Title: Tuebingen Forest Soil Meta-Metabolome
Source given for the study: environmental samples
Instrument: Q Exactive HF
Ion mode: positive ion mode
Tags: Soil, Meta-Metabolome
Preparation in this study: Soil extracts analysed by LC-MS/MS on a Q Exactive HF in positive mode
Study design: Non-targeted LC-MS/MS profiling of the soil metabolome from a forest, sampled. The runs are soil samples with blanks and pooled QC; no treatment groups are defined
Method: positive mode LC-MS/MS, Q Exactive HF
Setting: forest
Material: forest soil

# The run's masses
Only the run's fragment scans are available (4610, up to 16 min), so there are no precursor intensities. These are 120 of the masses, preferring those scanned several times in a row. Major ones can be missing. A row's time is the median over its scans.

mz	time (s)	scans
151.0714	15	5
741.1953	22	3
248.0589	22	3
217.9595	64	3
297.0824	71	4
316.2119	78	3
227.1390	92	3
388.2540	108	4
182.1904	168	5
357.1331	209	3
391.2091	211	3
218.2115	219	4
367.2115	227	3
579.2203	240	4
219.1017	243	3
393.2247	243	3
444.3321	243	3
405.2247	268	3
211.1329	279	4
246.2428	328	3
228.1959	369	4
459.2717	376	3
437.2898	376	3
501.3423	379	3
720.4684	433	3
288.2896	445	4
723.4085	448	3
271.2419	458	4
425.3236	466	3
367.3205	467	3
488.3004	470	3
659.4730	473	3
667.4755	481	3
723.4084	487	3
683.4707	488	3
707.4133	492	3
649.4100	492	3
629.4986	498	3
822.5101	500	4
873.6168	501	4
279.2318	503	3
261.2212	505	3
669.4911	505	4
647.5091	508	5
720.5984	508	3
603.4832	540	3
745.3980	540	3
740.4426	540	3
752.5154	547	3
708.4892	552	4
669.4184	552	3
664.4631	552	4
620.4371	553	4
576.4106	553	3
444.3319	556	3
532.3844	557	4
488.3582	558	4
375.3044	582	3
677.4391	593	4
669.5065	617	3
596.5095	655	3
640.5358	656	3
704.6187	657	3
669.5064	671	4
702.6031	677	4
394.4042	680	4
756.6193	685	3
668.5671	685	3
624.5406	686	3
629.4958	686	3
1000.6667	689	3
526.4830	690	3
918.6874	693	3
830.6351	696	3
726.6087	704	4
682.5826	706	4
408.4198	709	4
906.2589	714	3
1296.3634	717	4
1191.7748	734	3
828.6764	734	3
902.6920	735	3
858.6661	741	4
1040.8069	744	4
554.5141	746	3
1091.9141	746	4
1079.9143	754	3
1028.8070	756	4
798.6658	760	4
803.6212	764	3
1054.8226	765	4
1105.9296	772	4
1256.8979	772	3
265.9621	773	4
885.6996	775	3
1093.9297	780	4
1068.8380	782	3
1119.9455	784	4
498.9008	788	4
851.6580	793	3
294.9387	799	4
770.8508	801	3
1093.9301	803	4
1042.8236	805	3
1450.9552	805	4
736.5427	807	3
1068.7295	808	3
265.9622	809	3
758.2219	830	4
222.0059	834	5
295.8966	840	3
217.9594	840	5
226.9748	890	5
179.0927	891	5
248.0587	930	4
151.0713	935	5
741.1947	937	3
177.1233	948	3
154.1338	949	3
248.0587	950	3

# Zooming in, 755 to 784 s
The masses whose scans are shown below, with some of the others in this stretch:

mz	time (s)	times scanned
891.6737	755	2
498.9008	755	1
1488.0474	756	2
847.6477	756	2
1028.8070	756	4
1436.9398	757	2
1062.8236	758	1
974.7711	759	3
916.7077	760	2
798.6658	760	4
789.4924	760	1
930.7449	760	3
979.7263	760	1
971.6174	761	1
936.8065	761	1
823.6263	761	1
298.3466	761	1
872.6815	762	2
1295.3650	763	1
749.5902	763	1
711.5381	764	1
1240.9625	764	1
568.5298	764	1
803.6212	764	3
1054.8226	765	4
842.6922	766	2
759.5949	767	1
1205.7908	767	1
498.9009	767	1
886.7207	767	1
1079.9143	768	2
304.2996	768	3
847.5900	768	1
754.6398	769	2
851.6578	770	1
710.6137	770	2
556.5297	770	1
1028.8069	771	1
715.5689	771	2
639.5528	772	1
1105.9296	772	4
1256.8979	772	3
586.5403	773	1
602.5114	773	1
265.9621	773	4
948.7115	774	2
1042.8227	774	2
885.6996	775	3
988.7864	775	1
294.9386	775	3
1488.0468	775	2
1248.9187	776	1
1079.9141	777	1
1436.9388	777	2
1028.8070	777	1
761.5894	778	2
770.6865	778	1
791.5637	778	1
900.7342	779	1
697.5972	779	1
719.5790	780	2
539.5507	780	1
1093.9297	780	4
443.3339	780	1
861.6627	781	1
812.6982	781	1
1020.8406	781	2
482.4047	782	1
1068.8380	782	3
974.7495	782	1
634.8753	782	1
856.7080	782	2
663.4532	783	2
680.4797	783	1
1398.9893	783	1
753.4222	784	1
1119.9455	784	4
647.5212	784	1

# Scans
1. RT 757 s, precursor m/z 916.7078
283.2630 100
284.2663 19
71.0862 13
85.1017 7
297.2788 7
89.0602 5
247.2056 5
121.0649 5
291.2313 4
Small ions: 89.0602 C4H9O2+, 85.1017 C6H13+.

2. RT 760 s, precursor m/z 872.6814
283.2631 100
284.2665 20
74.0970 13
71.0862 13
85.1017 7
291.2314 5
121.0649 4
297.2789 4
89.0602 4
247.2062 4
Likely CCCCCCCCCCCCCCCC(=O)OCCOCCOCCOCCOCCOCCOCCOCCOCCOc1ccc(CCCCCCCCC)cc1 or a close isomer (C49H90O11, [M+NH4]+). Class: Benzene and substituted derivatives.
Assigned peaks:
- 71.0862 = C5H11+
- 85.1017 = C6H13+
- 121.0649 = C8H9O+
- 247.2062 = C17H27O+
- 283.2631 = C18H35O2+
- 291.2314 = C19H31O2+
- 297.2789 = C19H37O2+

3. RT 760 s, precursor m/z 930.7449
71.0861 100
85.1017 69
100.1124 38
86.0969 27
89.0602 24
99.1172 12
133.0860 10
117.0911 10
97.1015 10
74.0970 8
Small ions: 117.0911 C6H13O2+, 100.1124 C6H14N+, 99.1172 C7H15+, 97.1015 C7H13+, 89.0602 C4H9O2+, 86.0969 C5H12N+, 85.1017 C6H13+.

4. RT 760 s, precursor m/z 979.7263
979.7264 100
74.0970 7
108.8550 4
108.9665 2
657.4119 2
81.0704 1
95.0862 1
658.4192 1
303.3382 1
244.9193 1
Small ions: 81.0704 C6H9+.

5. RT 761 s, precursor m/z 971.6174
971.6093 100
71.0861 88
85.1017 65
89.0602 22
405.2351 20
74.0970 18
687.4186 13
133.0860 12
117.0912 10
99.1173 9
Small ions: 117.0912 C6H13O2+, 99.1173 C7H15+, 89.0602 C4H9O2+, 85.1017 C6H13+.

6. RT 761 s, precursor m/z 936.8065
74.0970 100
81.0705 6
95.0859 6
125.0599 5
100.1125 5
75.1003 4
Small ions: 125.0599 C7H9O2+, 95.0859 C7H11+.

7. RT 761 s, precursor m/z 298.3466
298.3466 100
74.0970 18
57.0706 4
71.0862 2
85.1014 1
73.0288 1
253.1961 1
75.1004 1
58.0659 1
The ion is C20H44N+. Class: Organonitrogen compounds.
Assigned peaks:
- 57.0706 = C4H9+
- 58.0659 = C3H8N+
- 71.0862 = C5H11+
- 74.0970 = C4H12N+
- 85.1014 = C6H13+
- 298.3466 = C20H44N+ (precursor)

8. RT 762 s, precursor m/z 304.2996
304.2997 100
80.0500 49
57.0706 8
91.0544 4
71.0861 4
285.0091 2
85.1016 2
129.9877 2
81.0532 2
[M]+ of C21H38N: Cetylpyridinium, CCCCCCCCCCCCCCCC[n+]1ccccc1, or an isomer much like it. Class: Pyridines and derivatives.
Assigned peaks:
- 57.0706 = C4H9+
- 71.0861 = C5H11+
- 80.0500 = C5H6N+
- 85.1016 = C6H13+
- 91.0544 = C7H7+
- 304.2997 = C21H38N+ (precursor)

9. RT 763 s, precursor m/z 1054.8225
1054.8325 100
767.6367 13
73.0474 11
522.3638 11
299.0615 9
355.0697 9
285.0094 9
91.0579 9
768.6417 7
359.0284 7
Reads as siloxane background ion.

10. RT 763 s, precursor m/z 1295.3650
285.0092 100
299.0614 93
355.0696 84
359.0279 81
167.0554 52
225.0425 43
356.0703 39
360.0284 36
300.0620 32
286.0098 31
Reads as siloxane background ion.

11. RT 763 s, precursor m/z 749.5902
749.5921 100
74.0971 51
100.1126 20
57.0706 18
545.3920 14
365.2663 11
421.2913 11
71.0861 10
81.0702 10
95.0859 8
Small ions: 100.1126 C6H14N+, 95.0859 C7H11+, 81.0702 C6H9+.

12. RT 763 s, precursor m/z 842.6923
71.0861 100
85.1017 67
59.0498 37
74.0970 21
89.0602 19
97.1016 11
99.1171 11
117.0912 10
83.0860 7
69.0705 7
Small ions: 117.0912 C6H13O2+, 99.1171 C7H15+, 97.1016 C7H13+, 89.0602 C4H9O2+, 85.1017 C6H13+, 83.0860 C6H11+, 74.0970 C4H12N+.

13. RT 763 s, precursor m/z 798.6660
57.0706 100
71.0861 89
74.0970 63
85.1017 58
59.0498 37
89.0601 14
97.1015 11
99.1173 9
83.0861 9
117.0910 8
Small ions: 117.0910 C6H13O2+, 99.1173 C7H15+, 97.1015 C7H13+, 89.0601 C4H9O2+, 85.1017 C6H13+, 83.0861 C6H11+, 74.0970 C4H12N+.

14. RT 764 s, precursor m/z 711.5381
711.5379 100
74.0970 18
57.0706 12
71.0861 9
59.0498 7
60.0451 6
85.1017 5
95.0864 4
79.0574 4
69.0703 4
Small ions: 85.1017 C6H13+, 69.0703 C5H9+.

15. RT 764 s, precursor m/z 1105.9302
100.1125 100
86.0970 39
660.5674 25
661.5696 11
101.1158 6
Small ions: 100.1125 C6H14N+, 86.0970 C5H12N+.

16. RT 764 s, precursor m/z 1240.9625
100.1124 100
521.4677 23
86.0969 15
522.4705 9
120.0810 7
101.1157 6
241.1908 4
Small ions: 120.0810 C8H10N+, 100.1124 C6H14N+, 86.0969 C5H12N+.

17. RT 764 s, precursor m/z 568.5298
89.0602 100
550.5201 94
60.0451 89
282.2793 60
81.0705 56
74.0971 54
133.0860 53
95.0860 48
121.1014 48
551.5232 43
Likely the lipid Cer 35:1;O3 (C35H69NO4, [M+H]+).
Assigned peaks:
- 60.0451 = C2H6NO+
- 74.0971 = C4H12N+
- 81.0705 = C6H9+
- 95.0860 = C7H11+
- 282.2793 = C18H36NO+
- 550.5201 = C35H68NO3+ (loss of H2O)

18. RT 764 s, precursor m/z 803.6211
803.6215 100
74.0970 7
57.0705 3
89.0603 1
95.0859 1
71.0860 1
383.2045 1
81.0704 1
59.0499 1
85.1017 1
Small ions: 95.0859 C7H11+, 89.0603 C4H9O2+, 85.1017 C6H13+, 81.0704 C6H9+, 74.0970 C4H12N+, 71.0860 C5H11+.

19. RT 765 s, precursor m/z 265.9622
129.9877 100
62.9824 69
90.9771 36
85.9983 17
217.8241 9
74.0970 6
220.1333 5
Reads as inorganic or metal-containing ion.

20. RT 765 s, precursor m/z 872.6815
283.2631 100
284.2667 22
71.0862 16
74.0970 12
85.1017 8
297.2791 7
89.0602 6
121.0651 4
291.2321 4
Likely CCCCCCCCCCCCCCCC(=O)OCCOCCOCCOCCOCCOCCOCCOCCOCCOc1ccc(CCCCCCCCC)cc1 or a close isomer (C49H90O11, [M+NH4]+).
Assigned peaks:
- 71.0862 = C5H11+
- 85.1017 = C6H13+
- 121.0651 = C8H9O+
- 283.2631 = C18H35O2+
- 291.2321 = C19H31O2+
- 297.2791 = C19H37O2+

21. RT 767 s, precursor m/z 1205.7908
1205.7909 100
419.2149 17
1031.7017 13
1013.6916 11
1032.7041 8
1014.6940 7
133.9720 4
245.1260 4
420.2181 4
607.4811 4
No confident match or formula.

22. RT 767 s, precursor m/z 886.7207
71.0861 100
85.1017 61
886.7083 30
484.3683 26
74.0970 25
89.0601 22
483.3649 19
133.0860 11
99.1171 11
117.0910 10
Small ions: 117.0910 C6H13O2+, 99.1171 C7H15+, 89.0601 C4H9O2+, 85.1017 C6H13+.

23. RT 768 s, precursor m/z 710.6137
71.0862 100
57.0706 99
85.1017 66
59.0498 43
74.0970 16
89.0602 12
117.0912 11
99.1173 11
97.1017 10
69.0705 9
Best ion formula, uncertain: C39H84NO9+.
Assigned peaks:
- 57.0706 = C4H9+
- 59.0498 = C3H7O+
- 69.0705 = C5H9+
- 71.0862 = C5H11+
- 85.1017 = C6H13+
- 97.1017 = C7H13+
- 99.1173 = C7H15+
- 117.0912 = C6H13O2+

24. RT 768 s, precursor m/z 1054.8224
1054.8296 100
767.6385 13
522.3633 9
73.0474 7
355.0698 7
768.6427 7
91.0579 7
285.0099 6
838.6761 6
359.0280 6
Reads as siloxane background ion.

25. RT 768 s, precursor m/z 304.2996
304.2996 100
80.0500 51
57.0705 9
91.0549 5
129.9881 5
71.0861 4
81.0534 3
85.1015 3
[M]+ of C21H38N: Cetylpyridinium, CCCCCCCCCCCCCCCC[n+]1ccccc1, or an isomer much like it. Class: Pyridines and derivatives.
Assigned peaks:
- 57.0705 = C4H9+
- 71.0861 = C5H11+
- 80.0500 = C5H6N+
- 85.1015 = C6H13+
- 91.0549 = C7H7+
- 304.2996 = C21H38N+ (precursor)

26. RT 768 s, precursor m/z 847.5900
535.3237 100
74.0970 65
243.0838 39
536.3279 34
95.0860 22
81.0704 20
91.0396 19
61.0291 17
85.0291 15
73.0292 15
Small ions: 95.0860 C7H11+, 81.0704 C6H9+.

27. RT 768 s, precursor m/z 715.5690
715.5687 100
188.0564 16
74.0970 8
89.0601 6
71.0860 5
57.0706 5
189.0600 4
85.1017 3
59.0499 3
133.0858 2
Small ions: 89.0601 C4H9O2+, 85.1017 C6H13+, 71.0860 C5H11+.

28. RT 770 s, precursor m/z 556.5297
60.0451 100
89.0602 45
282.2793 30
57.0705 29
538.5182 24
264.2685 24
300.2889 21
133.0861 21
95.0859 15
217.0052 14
A weak lead: Cer 34:0;O3, C34H69NO4, [M+H]+.
Assigned peaks:
- 57.0705 = C4H9+
- 60.0451 = C2H6NO+
- 95.0859 = C7H11+
- 264.2685 = C18H34N+
- 282.2793 = C18H36NO+

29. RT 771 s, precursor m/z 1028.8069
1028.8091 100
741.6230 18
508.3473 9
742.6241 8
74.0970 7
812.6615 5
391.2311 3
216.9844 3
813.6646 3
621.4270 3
Small ions: 74.0970 C4H12N+.

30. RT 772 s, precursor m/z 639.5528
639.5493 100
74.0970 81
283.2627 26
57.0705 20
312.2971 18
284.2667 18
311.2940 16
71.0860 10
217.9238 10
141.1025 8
Small ions: 141.1025 C7H13N2O+, 71.0860 C5H11+.

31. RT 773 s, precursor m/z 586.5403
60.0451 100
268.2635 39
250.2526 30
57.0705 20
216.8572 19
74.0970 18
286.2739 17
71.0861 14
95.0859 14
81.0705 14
Likely formula C35H71NO5 ([M+H]+, ion C35H72NO5+). Class: Sphingolipids.
Assigned peaks:
- 57.0705 = C4H9+
- 60.0451 = C2H6NO+
- 71.0861 = C5H11+
- 74.0970 = C4H12N+
- 81.0705 = C6H9+
- 95.0859 = C7H11+
- 250.2526 = C17H32N+
- 268.2635 = C17H34NO+
- 286.2739 = C17H36NO2+

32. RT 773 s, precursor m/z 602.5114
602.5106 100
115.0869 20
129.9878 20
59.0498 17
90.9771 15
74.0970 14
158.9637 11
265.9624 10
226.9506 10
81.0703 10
The ion is C36H69NNaO4+. This ion alone may not settle the call.

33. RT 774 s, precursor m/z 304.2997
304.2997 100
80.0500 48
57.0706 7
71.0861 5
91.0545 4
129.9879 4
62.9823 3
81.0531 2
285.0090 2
[M]+ of C21H38N: Cetylpyridinium, CCCCCCCCCCCCCCCC[n+]1ccccc1, or an isomer much like it. Class: Pyridines and derivatives.
Assigned peaks:
- 57.0706 = C4H9+
- 71.0861 = C5H11+
- 80.0500 = C5H6N+
- 91.0545 = C7H7+
- 304.2997 = C21H38N+ (precursor)

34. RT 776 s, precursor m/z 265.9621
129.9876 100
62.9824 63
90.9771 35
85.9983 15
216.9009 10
Reads as inorganic or metal-containing ion.

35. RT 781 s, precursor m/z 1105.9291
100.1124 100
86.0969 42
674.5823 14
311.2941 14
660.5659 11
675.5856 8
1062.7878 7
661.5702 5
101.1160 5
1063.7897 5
Small ions: 100.1124 C6H14N+, 86.0969 C5H12N+.

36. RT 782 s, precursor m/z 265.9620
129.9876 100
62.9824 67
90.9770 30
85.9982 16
Reads as inorganic or metal-containing ion.

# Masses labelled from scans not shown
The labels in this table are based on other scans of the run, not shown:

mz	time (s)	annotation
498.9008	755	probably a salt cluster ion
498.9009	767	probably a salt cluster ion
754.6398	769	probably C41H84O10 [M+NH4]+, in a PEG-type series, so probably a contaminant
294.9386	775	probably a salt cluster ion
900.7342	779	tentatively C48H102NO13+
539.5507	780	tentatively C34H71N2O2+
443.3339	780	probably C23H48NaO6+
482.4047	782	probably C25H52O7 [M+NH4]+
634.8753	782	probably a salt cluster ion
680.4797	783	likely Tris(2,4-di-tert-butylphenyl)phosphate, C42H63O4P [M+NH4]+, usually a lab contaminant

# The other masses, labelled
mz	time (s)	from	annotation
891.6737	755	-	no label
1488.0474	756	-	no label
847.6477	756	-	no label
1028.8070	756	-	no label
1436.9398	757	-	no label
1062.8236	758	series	probably a PEG-type polymer or detergent, one of a series 44.026 Da apart in neutral mass
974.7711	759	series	probably a PEG-type polymer or detergent, one of a series 44.026 Da apart in neutral mass
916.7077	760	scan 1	no label
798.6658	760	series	probably a PEG-type polymer or detergent, one of a series 44.026 Da apart in neutral mass
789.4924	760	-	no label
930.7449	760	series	probably a PEG-type polymer or detergent, one of a series 44.026 Da apart in neutral mass
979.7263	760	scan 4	no label
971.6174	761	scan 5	no label
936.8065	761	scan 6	no label
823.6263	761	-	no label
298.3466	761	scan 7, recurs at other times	C20H44N+ (perhaps background, or a peak's tail)
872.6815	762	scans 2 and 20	likely CCCCCCCCCCCCCCCC(=O)OCCOCCOCCOCCOCCOCCOCCOCCOCCOc1ccc(CCCCCCCCC)cc1 or an isomer, C49H90O11 [M+NH4]+, usually a lab contaminant
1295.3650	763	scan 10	probably a siloxane background ion
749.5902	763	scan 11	no label
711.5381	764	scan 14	no label
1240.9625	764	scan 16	no label
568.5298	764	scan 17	likely Cer 35:1;O3, C35H69NO4 [M+H]+
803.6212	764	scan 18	no label
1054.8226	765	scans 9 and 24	probably a siloxane background ion
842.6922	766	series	probably a PEG-type polymer or detergent, one of a series 44.026 Da apart in neutral mass
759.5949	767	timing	probably [M+Na]+ of the molecule that gives 754.6398 (C41H84O10), in a PEG-type series, so probably a contaminant
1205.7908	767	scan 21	no label
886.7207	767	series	probably a PEG-type polymer or detergent, one of a series 44.026 Da apart in neutral mass
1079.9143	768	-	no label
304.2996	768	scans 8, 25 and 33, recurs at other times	Cetylpyridinium or an isomer, C21H38N [M]+, usually a lab contaminant (perhaps background, or a peak's tail)
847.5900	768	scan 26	no label
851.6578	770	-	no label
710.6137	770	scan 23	tentatively C39H84NO9+, in a PEG-type series, so probably a contaminant
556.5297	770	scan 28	tentatively Cer 34:0;O3, C34H69NO4 [M+H]+
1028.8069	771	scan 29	no label
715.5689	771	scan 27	no label
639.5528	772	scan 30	no label
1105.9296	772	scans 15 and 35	no label
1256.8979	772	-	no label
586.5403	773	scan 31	probably C35H71NO5 [M+H]+
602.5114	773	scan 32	probably C36H69NNaO4+
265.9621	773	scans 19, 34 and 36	probably an inorganic or metal-containing ion
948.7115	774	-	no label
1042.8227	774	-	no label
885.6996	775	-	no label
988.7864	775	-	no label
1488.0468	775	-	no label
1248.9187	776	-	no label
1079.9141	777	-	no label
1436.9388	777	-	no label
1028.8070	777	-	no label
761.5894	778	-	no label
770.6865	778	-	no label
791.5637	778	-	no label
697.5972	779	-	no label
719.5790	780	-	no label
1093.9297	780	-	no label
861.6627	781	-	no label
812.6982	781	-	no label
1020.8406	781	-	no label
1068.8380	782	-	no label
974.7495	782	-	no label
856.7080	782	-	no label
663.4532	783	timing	probably [M+H]+ of the molecule that gives 680.4797 (likely Tris(2,4-di-tert-butylphenyl)phosphate), usually a lab contaminant
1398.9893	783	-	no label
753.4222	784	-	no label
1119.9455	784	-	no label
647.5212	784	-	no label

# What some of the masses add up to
- At 769 s, 2 masses probably come from one molecule, C41H84O10, in a PEG-type series, so probably a contaminant: 754.6398 [M+NH4]+ and 759.5949 [M+Na]+.
- At 783 s, 2 masses probably come from one molecule, likely Tris(2,4-di-tert-butylphenyl)phosphate (C42H63O4P), usually a lab contaminant: 680.4797 [M+NH4]+ and 663.4532 [M+H]+.